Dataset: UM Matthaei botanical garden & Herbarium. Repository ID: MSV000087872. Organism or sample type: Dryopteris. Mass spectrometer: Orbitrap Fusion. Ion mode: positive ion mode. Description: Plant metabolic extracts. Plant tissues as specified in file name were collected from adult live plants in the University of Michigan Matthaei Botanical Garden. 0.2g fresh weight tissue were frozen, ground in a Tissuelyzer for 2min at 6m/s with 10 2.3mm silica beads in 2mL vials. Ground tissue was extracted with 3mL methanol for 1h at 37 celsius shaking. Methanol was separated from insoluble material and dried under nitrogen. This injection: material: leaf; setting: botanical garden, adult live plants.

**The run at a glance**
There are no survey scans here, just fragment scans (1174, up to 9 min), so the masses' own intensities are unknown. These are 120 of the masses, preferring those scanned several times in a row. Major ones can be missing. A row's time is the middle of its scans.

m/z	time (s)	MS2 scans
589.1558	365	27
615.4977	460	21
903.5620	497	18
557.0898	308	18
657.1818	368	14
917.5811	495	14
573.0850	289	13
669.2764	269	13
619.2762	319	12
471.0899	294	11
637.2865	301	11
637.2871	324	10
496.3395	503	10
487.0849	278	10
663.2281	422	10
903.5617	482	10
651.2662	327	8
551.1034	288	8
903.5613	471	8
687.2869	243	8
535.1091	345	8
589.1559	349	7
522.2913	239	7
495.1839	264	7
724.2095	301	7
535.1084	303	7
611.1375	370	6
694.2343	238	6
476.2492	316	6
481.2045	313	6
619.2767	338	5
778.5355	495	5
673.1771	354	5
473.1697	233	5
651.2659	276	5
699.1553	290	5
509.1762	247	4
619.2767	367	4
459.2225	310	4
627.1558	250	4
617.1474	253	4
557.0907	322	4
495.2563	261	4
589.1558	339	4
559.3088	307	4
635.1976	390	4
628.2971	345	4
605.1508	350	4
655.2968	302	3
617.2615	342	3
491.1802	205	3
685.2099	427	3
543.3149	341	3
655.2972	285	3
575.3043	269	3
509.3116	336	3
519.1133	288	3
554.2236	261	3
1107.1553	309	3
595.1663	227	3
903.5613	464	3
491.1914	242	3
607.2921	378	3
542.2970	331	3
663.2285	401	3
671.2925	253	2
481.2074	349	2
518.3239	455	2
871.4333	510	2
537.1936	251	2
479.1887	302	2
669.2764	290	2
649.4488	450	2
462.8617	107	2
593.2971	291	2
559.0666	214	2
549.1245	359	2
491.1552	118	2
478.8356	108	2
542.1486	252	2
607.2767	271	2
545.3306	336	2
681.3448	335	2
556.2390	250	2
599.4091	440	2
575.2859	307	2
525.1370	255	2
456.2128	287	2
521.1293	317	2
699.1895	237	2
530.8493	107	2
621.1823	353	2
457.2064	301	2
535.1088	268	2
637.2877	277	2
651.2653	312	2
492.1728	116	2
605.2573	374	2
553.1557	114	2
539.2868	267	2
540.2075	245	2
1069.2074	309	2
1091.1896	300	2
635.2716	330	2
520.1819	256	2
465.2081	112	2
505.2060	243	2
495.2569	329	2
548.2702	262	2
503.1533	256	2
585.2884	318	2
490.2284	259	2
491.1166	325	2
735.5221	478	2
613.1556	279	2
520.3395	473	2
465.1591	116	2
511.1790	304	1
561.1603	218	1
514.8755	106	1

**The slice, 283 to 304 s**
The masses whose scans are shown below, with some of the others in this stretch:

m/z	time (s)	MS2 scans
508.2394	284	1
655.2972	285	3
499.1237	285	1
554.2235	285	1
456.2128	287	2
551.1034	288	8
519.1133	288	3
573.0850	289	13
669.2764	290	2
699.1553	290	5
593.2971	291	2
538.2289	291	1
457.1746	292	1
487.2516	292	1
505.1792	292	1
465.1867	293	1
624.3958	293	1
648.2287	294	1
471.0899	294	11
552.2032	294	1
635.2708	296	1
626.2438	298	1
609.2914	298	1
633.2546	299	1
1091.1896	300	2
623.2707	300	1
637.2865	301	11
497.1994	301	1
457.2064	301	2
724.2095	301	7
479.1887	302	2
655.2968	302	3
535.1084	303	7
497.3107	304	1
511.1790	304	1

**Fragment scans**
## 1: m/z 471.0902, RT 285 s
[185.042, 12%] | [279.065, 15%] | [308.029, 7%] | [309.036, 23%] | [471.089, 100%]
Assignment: Likely Kaempferol-3-O-glucoside, O=c1c(OC2OC(CO)C(O)C(O)C2O)c(-c2ccc(O)cc2)oc2cc(O)cc(O)c12 or a close isomer (C21H20O11, [M+Na]+). Confidence 0.80. Likely class: Flavonoids.
Peak assignments: 185.042 C6H10NaO5+; 279.065 C17H11O4+ loss of C4H9NaO7; 308.029 C15H9NaO6+•; 309.036 C15H10NaO6+ loss of C6H10O5; 471.089 C21H20NaO11+ (precursor)

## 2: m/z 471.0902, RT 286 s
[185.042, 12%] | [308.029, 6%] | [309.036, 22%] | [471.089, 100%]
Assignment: Likely Kaempferol-3-O-glucoside, O=c1c(OC2OC(CO)C(O)C(O)C2O)c(-c2ccc(O)cc2)oc2cc(O)cc(O)c12 or a close isomer (C21H20O11, [M+Na]+). Confidence 0.82. Likely class: Flavonoids.
Peak assignments: 185.042 C6H10NaO5+; 308.029 C15H9NaO6+•; 309.036 C15H10NaO6+ loss of C6H10O5; 471.089 C21H20NaO11+ (precursor)

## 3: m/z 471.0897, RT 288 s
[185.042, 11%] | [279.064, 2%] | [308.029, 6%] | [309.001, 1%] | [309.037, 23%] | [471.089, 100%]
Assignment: Likely Kaempferol-3-O-glucoside, O=c1c(OC2OC(CO)C(O)C(O)C2O)c(-c2ccc(O)cc2)oc2cc(O)cc(O)c12 or a close isomer (C21H20O11, [M+Na]+). Confidence 0.80. Likely class: Flavonoids.
Peak assignments: 185.042 C6H10NaO5+; 308.029 C15H9NaO6+•; 309.037 C15H10NaO6+ loss of C6H10O5; 471.089 C21H20NaO11+ (precursor)

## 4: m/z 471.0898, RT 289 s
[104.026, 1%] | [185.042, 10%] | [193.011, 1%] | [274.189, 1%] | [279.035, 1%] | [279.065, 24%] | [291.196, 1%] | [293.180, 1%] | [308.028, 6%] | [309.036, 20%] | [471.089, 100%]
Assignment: Likely Kaempferol-3-O-glucoside, O=c1c(OC2OC(CO)C(O)C(O)C2O)c(-c2ccc(O)cc2)oc2cc(O)cc(O)c12 or a close isomer (C21H20O11, [M+Na]+). Confidence 0.79.
Peak assignments: 185.042 C6H10NaO5+; 279.035 C9H11O10+ loss of C12H9NaO; 279.065 C17H11O4+ loss of C4H9NaO7; 308.028 C15H9NaO6+•; 309.036 C15H10NaO6+ loss of C6H10O5; 471.089 C21H20NaO11+ (precursor)

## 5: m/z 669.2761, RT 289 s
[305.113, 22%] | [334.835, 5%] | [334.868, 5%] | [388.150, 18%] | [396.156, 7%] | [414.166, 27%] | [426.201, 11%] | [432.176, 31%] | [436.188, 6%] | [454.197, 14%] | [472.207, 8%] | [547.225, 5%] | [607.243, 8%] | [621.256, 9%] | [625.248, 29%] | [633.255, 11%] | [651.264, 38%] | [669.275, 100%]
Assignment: Best ion formula, uncertain: C32H38N8NaO7+. Confidence 0.51.
Peak assignments: 547.225 C26H32N6NaO6+ loss of C6H6N2O; 621.256 C31H34N8NaO5+ loss of CH4O2; 625.248 C30H34N8NaO6+ loss of C2H4O; 651.264 C32H36N8NaO6+ loss of H2O; 669.275 C32H38N8NaO7+ (precursor)

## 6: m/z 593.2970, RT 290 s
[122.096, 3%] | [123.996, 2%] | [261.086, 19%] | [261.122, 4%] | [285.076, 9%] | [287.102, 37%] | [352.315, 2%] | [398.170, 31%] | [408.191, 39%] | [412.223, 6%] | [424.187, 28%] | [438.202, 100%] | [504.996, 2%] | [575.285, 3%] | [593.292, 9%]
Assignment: Formula candidates: C32H41N4O7+, score 0.17. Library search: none.

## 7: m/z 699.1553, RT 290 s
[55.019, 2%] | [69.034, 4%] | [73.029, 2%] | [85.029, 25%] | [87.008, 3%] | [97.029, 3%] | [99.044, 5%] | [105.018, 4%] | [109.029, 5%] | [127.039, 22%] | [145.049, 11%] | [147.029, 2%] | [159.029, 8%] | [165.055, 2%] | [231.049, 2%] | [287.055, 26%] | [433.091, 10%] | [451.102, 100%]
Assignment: C33H31O17+; most likely C33H30O17 as [M+H]+. No structure assigned. Confidence 0.95. Likely class: Flavonoids.
Peak assignments: 85.029 C4H5O2+; 99.044 C5H7O2+; 105.018 C3H5O4+; 109.029 C6H5O2+; 127.039 C6H7O3+; 145.049 C6H9O4+; 159.029 C6H7O5+; 287.055 C15H11O6+; 433.091 C24H17O8+; 451.102 C24H19O9+

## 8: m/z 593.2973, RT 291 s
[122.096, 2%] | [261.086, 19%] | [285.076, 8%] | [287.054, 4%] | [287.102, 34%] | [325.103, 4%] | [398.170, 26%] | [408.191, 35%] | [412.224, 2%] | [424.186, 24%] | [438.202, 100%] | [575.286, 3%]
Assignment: Formula candidates: C32H41N4O7+, score 0.18. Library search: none.

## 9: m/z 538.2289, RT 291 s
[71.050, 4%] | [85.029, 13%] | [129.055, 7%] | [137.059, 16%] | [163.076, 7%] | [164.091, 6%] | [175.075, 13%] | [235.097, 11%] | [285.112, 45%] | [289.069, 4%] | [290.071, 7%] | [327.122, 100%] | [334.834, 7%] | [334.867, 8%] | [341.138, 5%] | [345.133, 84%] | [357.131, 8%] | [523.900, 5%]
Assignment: C26H36NO11+; most likely C26H32O11 as [M+NH4]+. No structure assigned. Confidence 0.97. Likely class: 2-arylbenzofuran flavonoids.
Peak assignments: 71.050 C4H7O+; 85.029 C4H5O2+; 129.055 C6H9O3+; 137.059 C8H9O2+; 163.076 C10H11O2+; 164.091 C6H14NO4+; 175.075 C11H11O2+; 235.097 C13H15O4+; 285.112 C17H17O4+; 290.071 C7H16NO11+; 327.122 C19H19O5+; 341.138 C20H21O5+ loss of C6H15NO6; 345.133 C19H21O6+ loss of C7H15NO5

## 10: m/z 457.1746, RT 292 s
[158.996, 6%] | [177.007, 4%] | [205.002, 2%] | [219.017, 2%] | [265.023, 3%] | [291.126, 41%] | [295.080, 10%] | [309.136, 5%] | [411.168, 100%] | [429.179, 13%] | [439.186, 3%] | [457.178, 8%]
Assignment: Precursor loses CO to 429.179, CH2O2 to 411.168. Formula candidates: C19H29N4O7S+, score 0.16. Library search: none.

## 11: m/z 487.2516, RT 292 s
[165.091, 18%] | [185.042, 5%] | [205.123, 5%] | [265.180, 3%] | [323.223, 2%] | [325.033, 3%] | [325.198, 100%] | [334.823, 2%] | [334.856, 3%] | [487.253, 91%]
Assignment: Best ion formula, uncertain: C22H40NaO10+. Confidence 0.62.
Peak assignments: 165.091 C10H13O2+; 185.042 C6H10NaO5+; 205.123 C13H17O2+; 325.198 C16H30NaO5+ loss of C6H10O5; 487.253 C22H40NaO10+ (precursor)

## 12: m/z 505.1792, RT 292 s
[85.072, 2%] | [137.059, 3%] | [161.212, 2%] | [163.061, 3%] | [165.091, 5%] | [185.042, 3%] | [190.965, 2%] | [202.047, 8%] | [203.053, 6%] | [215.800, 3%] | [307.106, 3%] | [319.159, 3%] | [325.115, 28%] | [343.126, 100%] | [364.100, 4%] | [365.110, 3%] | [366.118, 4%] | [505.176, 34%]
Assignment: Precursor loses C6H10O5 to 343.126, C6H12O6 to 325.115. No formula scored well. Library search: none.

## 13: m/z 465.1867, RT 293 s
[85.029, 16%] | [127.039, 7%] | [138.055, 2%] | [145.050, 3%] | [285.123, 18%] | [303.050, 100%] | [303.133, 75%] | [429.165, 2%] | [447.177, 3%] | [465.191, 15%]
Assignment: C22H29N2O9+; most likely C22H28N2O9 as [M+H]+. No structure assigned. Confidence 0.76.
Peak assignments: 85.029 C4H5O2+; 127.039 C6H7O3+; 285.123 C16H17N2O3+ loss of C6H12O6; 303.050 C15H11O7+ loss of C7H18N2O2; 303.133 C16H19N2O4+ loss of C6H10O5; 465.191 C22H29N2O9+ (precursor)

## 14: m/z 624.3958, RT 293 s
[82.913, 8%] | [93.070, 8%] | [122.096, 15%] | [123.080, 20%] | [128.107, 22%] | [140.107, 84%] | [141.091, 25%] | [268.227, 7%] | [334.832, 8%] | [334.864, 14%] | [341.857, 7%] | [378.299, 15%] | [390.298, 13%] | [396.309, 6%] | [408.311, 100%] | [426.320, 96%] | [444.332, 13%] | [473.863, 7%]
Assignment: Best ion formula, uncertain: C30H58NO12+. Confidence 0.51.
Peak assignments: 93.070 C7H9+; 122.096 C8H12N+; 123.080 C8H11O+; 128.107 C7H14NO+; 140.107 C8H14NO+; 141.091 C8H13O2+; 268.227 C16H30NO2+; 426.320 C24H44NO5+ loss of C6H14O7; 444.332 C24H46NO6+ loss of C6H12O6

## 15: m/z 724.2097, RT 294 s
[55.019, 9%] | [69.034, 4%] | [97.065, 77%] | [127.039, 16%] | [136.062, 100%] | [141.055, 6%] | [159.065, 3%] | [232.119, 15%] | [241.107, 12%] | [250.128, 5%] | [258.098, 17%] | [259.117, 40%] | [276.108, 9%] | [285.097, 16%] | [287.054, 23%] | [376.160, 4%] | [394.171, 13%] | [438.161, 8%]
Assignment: Small ions: 141.055 C7H9O3+, 97.065 C6H9O+, 55.019 C3H3O+. No formula scored well. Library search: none.

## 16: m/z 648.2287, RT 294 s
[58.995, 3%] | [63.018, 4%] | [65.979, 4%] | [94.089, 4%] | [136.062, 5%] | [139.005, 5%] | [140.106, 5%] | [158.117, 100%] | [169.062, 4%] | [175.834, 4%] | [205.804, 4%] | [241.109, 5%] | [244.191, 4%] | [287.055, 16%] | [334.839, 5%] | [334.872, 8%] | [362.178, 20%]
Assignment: C31H38NO14+; most likely C31H37NO14 as [M+H]+. No structure assigned. A better scan would help confirm this. Confidence 0.88.
Peak assignments: 140.106 C8H14NO+; 158.117 C8H16NO2+; 244.191 C13H26NO3+; 287.055 C15H11O6+

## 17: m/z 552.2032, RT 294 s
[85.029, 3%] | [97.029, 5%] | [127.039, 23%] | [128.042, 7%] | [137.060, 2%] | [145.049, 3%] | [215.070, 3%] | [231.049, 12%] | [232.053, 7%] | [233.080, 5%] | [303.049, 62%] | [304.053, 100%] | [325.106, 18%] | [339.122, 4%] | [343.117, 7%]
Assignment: Best ion formula, uncertain: C24H35NNaO12+. Another ion of the same compound would help confirm this. Confidence 0.65.
Peak assignments: 97.029 C5H5O2+; 127.039 C6H7O3+; 231.049 C9H11O7+; 233.080 C13H13O4+; 303.049 C15H11O7+; 304.053 C7H14NO12+; 325.106 C17H18NaO5+; 343.117 C17H20NaO6+

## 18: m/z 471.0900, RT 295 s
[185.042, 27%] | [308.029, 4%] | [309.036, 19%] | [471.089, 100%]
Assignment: Likely Kaempferol-3-O-glucoside, O=c1c(OC2OC(CO)C(O)C(O)C2O)c(-c2ccc(O)cc2)oc2cc(O)cc(O)c12 or a close isomer (C21H20O11, [M+Na]+). Confidence 0.82. Likely class: Flavonoids.
Peak assignments: 185.042 C6H10NaO5+; 308.029 C15H9NaO6+•; 309.036 C15H10NaO6+ loss of C6H10O5; 471.089 C21H20NaO11+ (precursor)

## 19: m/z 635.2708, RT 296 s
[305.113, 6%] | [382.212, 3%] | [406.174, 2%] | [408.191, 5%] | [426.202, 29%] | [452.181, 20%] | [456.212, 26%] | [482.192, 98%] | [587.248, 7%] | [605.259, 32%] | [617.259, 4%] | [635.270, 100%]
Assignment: Best ion formula, uncertain: C33H39N4O9+. Confidence 0.66.
Peak assignments: 305.113 C15H17N2O5+; 408.191 C23H26N3O4+; 426.202 C23H28N3O5+; 452.181 C24H26N3O6+ loss of C9H13NO3; 456.212 C24H30N3O6+ loss of C9H9NO3; 482.192 C25H28N3O7+ loss of C8H11NO2; 587.248 C32H35N4O7+ loss of CH4O2; 605.259 C32H37N4O8+ loss of CH2O; 635.270 C33H39N4O9+ (precursor)

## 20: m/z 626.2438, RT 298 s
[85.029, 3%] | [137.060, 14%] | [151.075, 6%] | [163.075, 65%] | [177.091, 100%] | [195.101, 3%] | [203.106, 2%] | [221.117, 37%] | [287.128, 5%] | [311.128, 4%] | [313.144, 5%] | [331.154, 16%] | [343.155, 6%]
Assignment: C29H40NO14+; most likely C29H36O14 as [M+NH4]+. No structure assigned. Confidence 0.90.
Peak assignments: 137.060 C8H9O2+; 151.075 C9H11O2+; 163.075 C10H11O2+; 177.091 C11H13O2+; 221.117 C13H17O3+; 287.128 C17H19O4+; 311.128 C19H19O4+; 313.144 C19H21O4+; 331.154 C19H23O5+; 343.155 C20H23O5+
Ranked candidates for C29H36O14 [M+NH4]+: 0.19 COc1cc(C2Oc3c(OC)cc(CCCO)cc3C2COC2OC(COC(=O)CC(=O)O)C(O)C(O)C2O)ccc1O (in silico); 0.81 not listed

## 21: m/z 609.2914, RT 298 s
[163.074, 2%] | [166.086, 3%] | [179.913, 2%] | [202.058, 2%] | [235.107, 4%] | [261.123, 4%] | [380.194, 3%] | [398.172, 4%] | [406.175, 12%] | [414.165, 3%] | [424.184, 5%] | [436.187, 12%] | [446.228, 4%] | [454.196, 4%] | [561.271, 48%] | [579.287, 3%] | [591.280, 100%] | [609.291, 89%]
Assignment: Precursor loses H2O to 591.280. Formula candidates: C32H41N4O8+, score 0.17. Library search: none.

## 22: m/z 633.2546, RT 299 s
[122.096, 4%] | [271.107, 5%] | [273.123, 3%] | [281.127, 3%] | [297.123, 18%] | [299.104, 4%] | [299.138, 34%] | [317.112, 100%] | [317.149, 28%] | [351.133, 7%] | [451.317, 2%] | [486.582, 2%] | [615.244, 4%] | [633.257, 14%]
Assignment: Best ion formula, uncertain: C33H37N4O9+. Confidence 0.61. Likely class: Tetrapyrroles and derivatives.
Peak assignments: 122.096 C8H12N+; 271.107 C15H15N2O3+; 297.123 C17H17N2O3+; 299.104 C16H15N2O4+; 299.138 C17H19N2O3+; 317.112 C16H17N2O5+; 317.149 C17H21N2O4+; 351.133 C20H19N2O4+; 615.244 C33H35N4O8+ loss of H2O; 633.257 C33H37N4O9+ (precursor)

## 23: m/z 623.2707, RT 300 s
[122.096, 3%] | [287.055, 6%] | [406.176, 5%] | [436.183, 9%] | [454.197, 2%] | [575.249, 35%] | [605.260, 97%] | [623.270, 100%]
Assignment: C32H39N4O9+; most likely C32H38N4O9 as [M+H]+. No structure assigned. A better scan would help confirm this. Confidence 0.74.
Peak assignments: 287.055 C15H11O6+; 406.176 C23H24N3O4+; 575.249 C31H35N4O7+ loss of CH4O2; 605.260 C32H37N4O8+ loss of H2O; 623.270 C32H39N4O9+ (precursor)

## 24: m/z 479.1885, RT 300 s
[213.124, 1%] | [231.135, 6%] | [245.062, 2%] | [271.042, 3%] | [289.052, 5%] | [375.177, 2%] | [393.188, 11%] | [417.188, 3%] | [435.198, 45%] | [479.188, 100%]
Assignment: C22H32NaO10+; most likely C22H32O10 as [M+Na]+. No structure assigned. Confidence 0.97.
Peak assignments: 231.135 C13H20NaO2+; 271.042 C9H12NaO8+; 289.052 C9H14NaO9+ loss of C13H18O; 375.177 C19H28NaO6+ loss of C3H4O4; 393.188 C19H30NaO7+ loss of C3H2O3; 417.188 C21H30NaO7+ loss of CH2O3; 435.198 C21H32NaO8+ loss of CO2; 479.188 C22H32NaO10+ (precursor)
Ranked candidates for C22H32O10 [M+Na]+: 0.16 CC1=CC(=O)CC(C)(C)C1C=CC(C)OC1OC(COC(=O)CC(=O)O)C(O)C(O)C1O (in silico); 0.84 not listed

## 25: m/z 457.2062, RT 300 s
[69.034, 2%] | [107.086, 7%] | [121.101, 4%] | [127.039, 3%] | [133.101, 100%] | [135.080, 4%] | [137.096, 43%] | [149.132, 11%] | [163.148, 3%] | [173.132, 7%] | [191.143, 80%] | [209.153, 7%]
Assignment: Comes out with scan 24, and the two masses fit one molecule, C22H32O10, as [M+Na]+ there and [M+H]+ here. The ion is then C22H33O10+.
Peak assignments: 107.086 C8H11+; 133.101 C10H13+; 135.080 C9H11O+; 137.096 C9H13O+; 149.132 C11H17+; 173.132 C13H17+; 191.143 C13H19O+; 209.153 C13H21O2+

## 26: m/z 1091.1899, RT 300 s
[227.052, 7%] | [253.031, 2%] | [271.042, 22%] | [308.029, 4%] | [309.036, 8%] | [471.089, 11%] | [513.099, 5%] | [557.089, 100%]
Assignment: Ion formula C48H44NaO28+; adduct and structure open. Much of the strong signal is not assigned to this ion.

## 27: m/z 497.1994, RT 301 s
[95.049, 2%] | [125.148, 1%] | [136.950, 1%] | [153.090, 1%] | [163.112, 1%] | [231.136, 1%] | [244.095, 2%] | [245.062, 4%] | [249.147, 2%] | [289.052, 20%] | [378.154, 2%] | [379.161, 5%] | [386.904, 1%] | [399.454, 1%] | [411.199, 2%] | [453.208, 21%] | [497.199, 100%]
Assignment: C22H34NaO11+; most likely C22H34O11 as [M+Na]+. No structure assigned. Confidence 0.90.
Peak assignments: 95.049 C6H7O+; 153.090 C9H13O2+; 163.112 C11H15O+; 231.136 C13H20NaO2+; 244.095 C11H16O6+•; 249.147 C13H22NaO3+; 289.052 C9H14NaO9+; 378.154 C16H26O10+•; 379.161 C16H27O10+ loss of C6H7NaO; 411.199 C19H32NaO8+ loss of C3H2O3; 453.208 C21H34NaO9+ loss of CO2; 497.199 C22H34NaO11+ (precursor)

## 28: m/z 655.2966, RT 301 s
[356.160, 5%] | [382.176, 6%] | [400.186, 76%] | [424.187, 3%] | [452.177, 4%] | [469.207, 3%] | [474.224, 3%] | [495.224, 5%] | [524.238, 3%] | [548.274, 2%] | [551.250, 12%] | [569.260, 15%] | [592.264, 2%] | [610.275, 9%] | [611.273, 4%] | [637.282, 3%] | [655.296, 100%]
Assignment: Precursor loses CH3NO to 610.275. Formula candidates: C33H43N4O10+, score 0.15. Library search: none.

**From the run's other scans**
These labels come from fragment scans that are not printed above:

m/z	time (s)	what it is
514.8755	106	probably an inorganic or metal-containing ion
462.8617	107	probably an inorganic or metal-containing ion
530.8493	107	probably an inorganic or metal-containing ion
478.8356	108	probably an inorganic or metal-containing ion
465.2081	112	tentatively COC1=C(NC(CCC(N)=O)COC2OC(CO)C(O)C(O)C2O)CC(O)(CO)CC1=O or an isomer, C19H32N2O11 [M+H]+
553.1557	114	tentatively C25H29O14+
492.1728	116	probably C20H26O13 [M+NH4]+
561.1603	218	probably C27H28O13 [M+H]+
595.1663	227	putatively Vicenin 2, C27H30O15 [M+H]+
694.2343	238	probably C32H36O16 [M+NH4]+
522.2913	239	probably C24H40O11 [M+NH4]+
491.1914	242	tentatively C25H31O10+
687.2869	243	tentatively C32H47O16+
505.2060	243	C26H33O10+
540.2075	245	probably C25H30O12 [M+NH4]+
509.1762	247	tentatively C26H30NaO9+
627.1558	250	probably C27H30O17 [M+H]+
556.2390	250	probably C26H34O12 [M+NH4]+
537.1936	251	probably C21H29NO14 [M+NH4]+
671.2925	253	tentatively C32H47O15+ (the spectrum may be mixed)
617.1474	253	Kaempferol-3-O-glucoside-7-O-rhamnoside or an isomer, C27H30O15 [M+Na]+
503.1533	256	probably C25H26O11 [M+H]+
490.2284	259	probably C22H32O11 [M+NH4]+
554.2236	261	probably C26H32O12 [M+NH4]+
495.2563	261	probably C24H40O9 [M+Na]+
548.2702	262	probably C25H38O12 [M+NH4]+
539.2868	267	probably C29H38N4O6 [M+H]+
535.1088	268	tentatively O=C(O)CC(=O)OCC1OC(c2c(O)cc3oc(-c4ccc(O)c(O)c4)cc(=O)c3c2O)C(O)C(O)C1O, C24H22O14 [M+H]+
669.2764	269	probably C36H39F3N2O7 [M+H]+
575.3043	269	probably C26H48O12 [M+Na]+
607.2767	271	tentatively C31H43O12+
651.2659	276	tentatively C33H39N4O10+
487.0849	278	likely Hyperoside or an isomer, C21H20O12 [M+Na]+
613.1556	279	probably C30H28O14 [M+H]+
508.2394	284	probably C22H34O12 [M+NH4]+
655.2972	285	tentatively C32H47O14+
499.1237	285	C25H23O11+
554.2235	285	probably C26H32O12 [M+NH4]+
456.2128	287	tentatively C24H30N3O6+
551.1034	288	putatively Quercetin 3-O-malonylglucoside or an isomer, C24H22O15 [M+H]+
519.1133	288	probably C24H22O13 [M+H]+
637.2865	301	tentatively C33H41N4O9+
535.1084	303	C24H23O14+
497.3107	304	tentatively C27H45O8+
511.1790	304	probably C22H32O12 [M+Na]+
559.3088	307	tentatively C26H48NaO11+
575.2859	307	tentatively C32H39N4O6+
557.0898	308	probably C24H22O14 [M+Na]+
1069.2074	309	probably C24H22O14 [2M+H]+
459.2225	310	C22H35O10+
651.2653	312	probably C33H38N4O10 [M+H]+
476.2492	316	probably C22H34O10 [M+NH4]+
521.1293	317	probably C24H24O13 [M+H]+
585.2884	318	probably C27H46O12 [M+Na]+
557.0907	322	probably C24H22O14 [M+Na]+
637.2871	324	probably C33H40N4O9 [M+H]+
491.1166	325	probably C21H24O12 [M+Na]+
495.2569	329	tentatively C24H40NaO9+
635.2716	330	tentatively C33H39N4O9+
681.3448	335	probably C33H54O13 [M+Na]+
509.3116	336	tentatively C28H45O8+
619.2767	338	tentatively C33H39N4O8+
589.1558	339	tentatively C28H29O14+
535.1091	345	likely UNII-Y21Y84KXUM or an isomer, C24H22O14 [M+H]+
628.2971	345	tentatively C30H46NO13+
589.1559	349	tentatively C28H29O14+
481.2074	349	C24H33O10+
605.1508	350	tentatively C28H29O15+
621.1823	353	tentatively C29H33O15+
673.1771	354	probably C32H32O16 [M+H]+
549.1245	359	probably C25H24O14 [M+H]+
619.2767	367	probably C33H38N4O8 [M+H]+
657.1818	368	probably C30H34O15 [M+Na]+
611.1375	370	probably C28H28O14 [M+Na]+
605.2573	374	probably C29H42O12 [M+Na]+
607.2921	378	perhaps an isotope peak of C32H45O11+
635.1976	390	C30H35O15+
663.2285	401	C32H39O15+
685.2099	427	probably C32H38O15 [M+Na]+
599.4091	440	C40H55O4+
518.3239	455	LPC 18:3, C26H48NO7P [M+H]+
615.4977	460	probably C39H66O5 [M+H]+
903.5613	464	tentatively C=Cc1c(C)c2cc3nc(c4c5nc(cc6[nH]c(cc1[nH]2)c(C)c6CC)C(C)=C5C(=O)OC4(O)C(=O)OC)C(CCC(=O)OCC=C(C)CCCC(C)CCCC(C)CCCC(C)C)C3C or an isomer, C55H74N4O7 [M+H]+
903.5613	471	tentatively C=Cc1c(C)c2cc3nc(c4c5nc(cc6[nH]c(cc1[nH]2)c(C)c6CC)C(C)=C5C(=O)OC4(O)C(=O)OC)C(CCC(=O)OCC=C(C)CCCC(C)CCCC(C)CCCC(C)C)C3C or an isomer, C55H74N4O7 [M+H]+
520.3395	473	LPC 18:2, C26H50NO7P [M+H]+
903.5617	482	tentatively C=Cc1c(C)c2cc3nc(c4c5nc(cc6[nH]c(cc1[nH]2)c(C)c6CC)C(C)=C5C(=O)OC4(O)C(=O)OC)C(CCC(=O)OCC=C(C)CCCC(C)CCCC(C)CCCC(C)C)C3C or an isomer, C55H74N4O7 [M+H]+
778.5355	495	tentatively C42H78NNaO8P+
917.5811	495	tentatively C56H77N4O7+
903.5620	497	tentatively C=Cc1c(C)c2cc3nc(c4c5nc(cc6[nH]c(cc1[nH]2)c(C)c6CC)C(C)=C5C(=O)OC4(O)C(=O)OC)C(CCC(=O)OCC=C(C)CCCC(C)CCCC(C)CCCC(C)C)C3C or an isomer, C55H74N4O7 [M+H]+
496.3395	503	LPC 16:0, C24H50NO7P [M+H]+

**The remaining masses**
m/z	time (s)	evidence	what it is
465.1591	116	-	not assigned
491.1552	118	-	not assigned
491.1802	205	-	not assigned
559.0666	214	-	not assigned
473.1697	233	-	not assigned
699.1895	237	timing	probably [M+Na]+ of the molecule that gives 694.2343 (C32H36O16)
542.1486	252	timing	probably [M+Na]+ of the molecule that gives 537.1936 (C21H29NO14)
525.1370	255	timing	probably [M+Na]+ of the molecule that gives 503.1533 (C25H26O11)
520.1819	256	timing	probably [M+NH4]+ of the molecule that gives 503.1533 (C25H26O11)
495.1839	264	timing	probably [M+Na]+ of the molecule that gives 490.2284 (C22H32O11)
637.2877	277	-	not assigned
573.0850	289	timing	probably [M+Na]+ of the molecule that gives 551.1034 (putatively Quercetin 3-O-malonylglucoside or an isomer)
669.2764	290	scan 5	tentatively C32H38N8NaO7+
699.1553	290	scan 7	probably C33H30O17 [M+H]+
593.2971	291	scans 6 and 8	not assigned
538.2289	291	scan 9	probably C26H32O11 [M+NH4]+
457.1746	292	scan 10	not assigned
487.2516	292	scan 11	tentatively C22H40NaO10+
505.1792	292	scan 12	not assigned
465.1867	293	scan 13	probably C22H28N2O9 [M+H]+
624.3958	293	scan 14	tentatively C30H58NO12+
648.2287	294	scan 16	probably C31H37NO14 [M+H]+
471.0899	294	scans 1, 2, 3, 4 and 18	likely Kaempferol-3-O-glucoside or an isomer, C21H20O11 [M+Na]+
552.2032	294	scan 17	tentatively C24H35NNaO12+
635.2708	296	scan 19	tentatively C33H39N4O9+
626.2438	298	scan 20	probably C29H36O14 [M+NH4]+
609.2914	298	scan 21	not assigned
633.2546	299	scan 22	tentatively C33H37N4O9+
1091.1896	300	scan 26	probably C48H44NaO28+ (the spectrum may be mixed)
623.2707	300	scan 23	probably C32H38N4O9 [M+H]+
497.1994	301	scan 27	probably C22H34O11 [M+Na]+
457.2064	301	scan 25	C22H33O10+
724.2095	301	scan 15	not assigned
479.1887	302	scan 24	probably C22H32O10 [M+Na]+
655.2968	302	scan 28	not assigned
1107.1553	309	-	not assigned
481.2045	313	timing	probably [M+Na]+ of the molecule that gives 476.2492 (C22H34O10)
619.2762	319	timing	probably [M+H-H2O]+ of the molecule that gives 637.2871 (C33H40N4O9)
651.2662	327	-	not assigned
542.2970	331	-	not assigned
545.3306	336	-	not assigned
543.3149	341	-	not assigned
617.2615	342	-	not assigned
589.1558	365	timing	probably [M+H]+ of the molecule that gives 611.1375 (C28H28O14)
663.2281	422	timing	probably [M+H]+ of the molecule that gives 685.2099 (C32H38O15)
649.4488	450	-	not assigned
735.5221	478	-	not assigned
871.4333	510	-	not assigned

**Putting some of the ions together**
- At 238 s, 2 masses probably come from one molecule, C32H36O16: 694.2343 [M+NH4]+ and 699.1895 [M+Na]+.
- At 251 s, 2 masses probably come from one molecule, C21H29NO14: 537.1936 [M+NH4]+ and 542.1486 [M+Na]+.
- At 256 s, 3 masses probably come from one molecule, C25H26O11: 503.1533 [M+H]+, 525.1370 [M+Na]+ and 520.1819 [M+NH4]+.
- At 259 s, 2 masses probably come from one molecule, C22H32O11: 490.2284 [M+NH4]+ and 495.1839 [M+Na]+.
- At 288 s, 2 masses probably come from one molecule, putatively Quercetin 3-O-malonylglucoside or an isomer (C24H22O15): 551.1034 [M+H]+ and 573.0850 [M+Na]+.
- At 316 s, 2 masses probably come from one molecule, C22H34O10: 476.2492 [M+NH4]+ and 481.2045 [M+Na]+.
- At 324 s, 2 masses probably come from one molecule, C33H40N4O9: 637.2871 [M+H]+ and 619.2762 [M+H-H2O]+.
- At 370 s, 2 masses probably come from one molecule, C28H28O14: 611.1375 [M+Na]+ and 589.1558 [M+H]+.
- At 427 s, 2 masses probably come from one molecule, C32H38O15: 685.2099 [M+Na]+ and 663.2281 [M+H]+.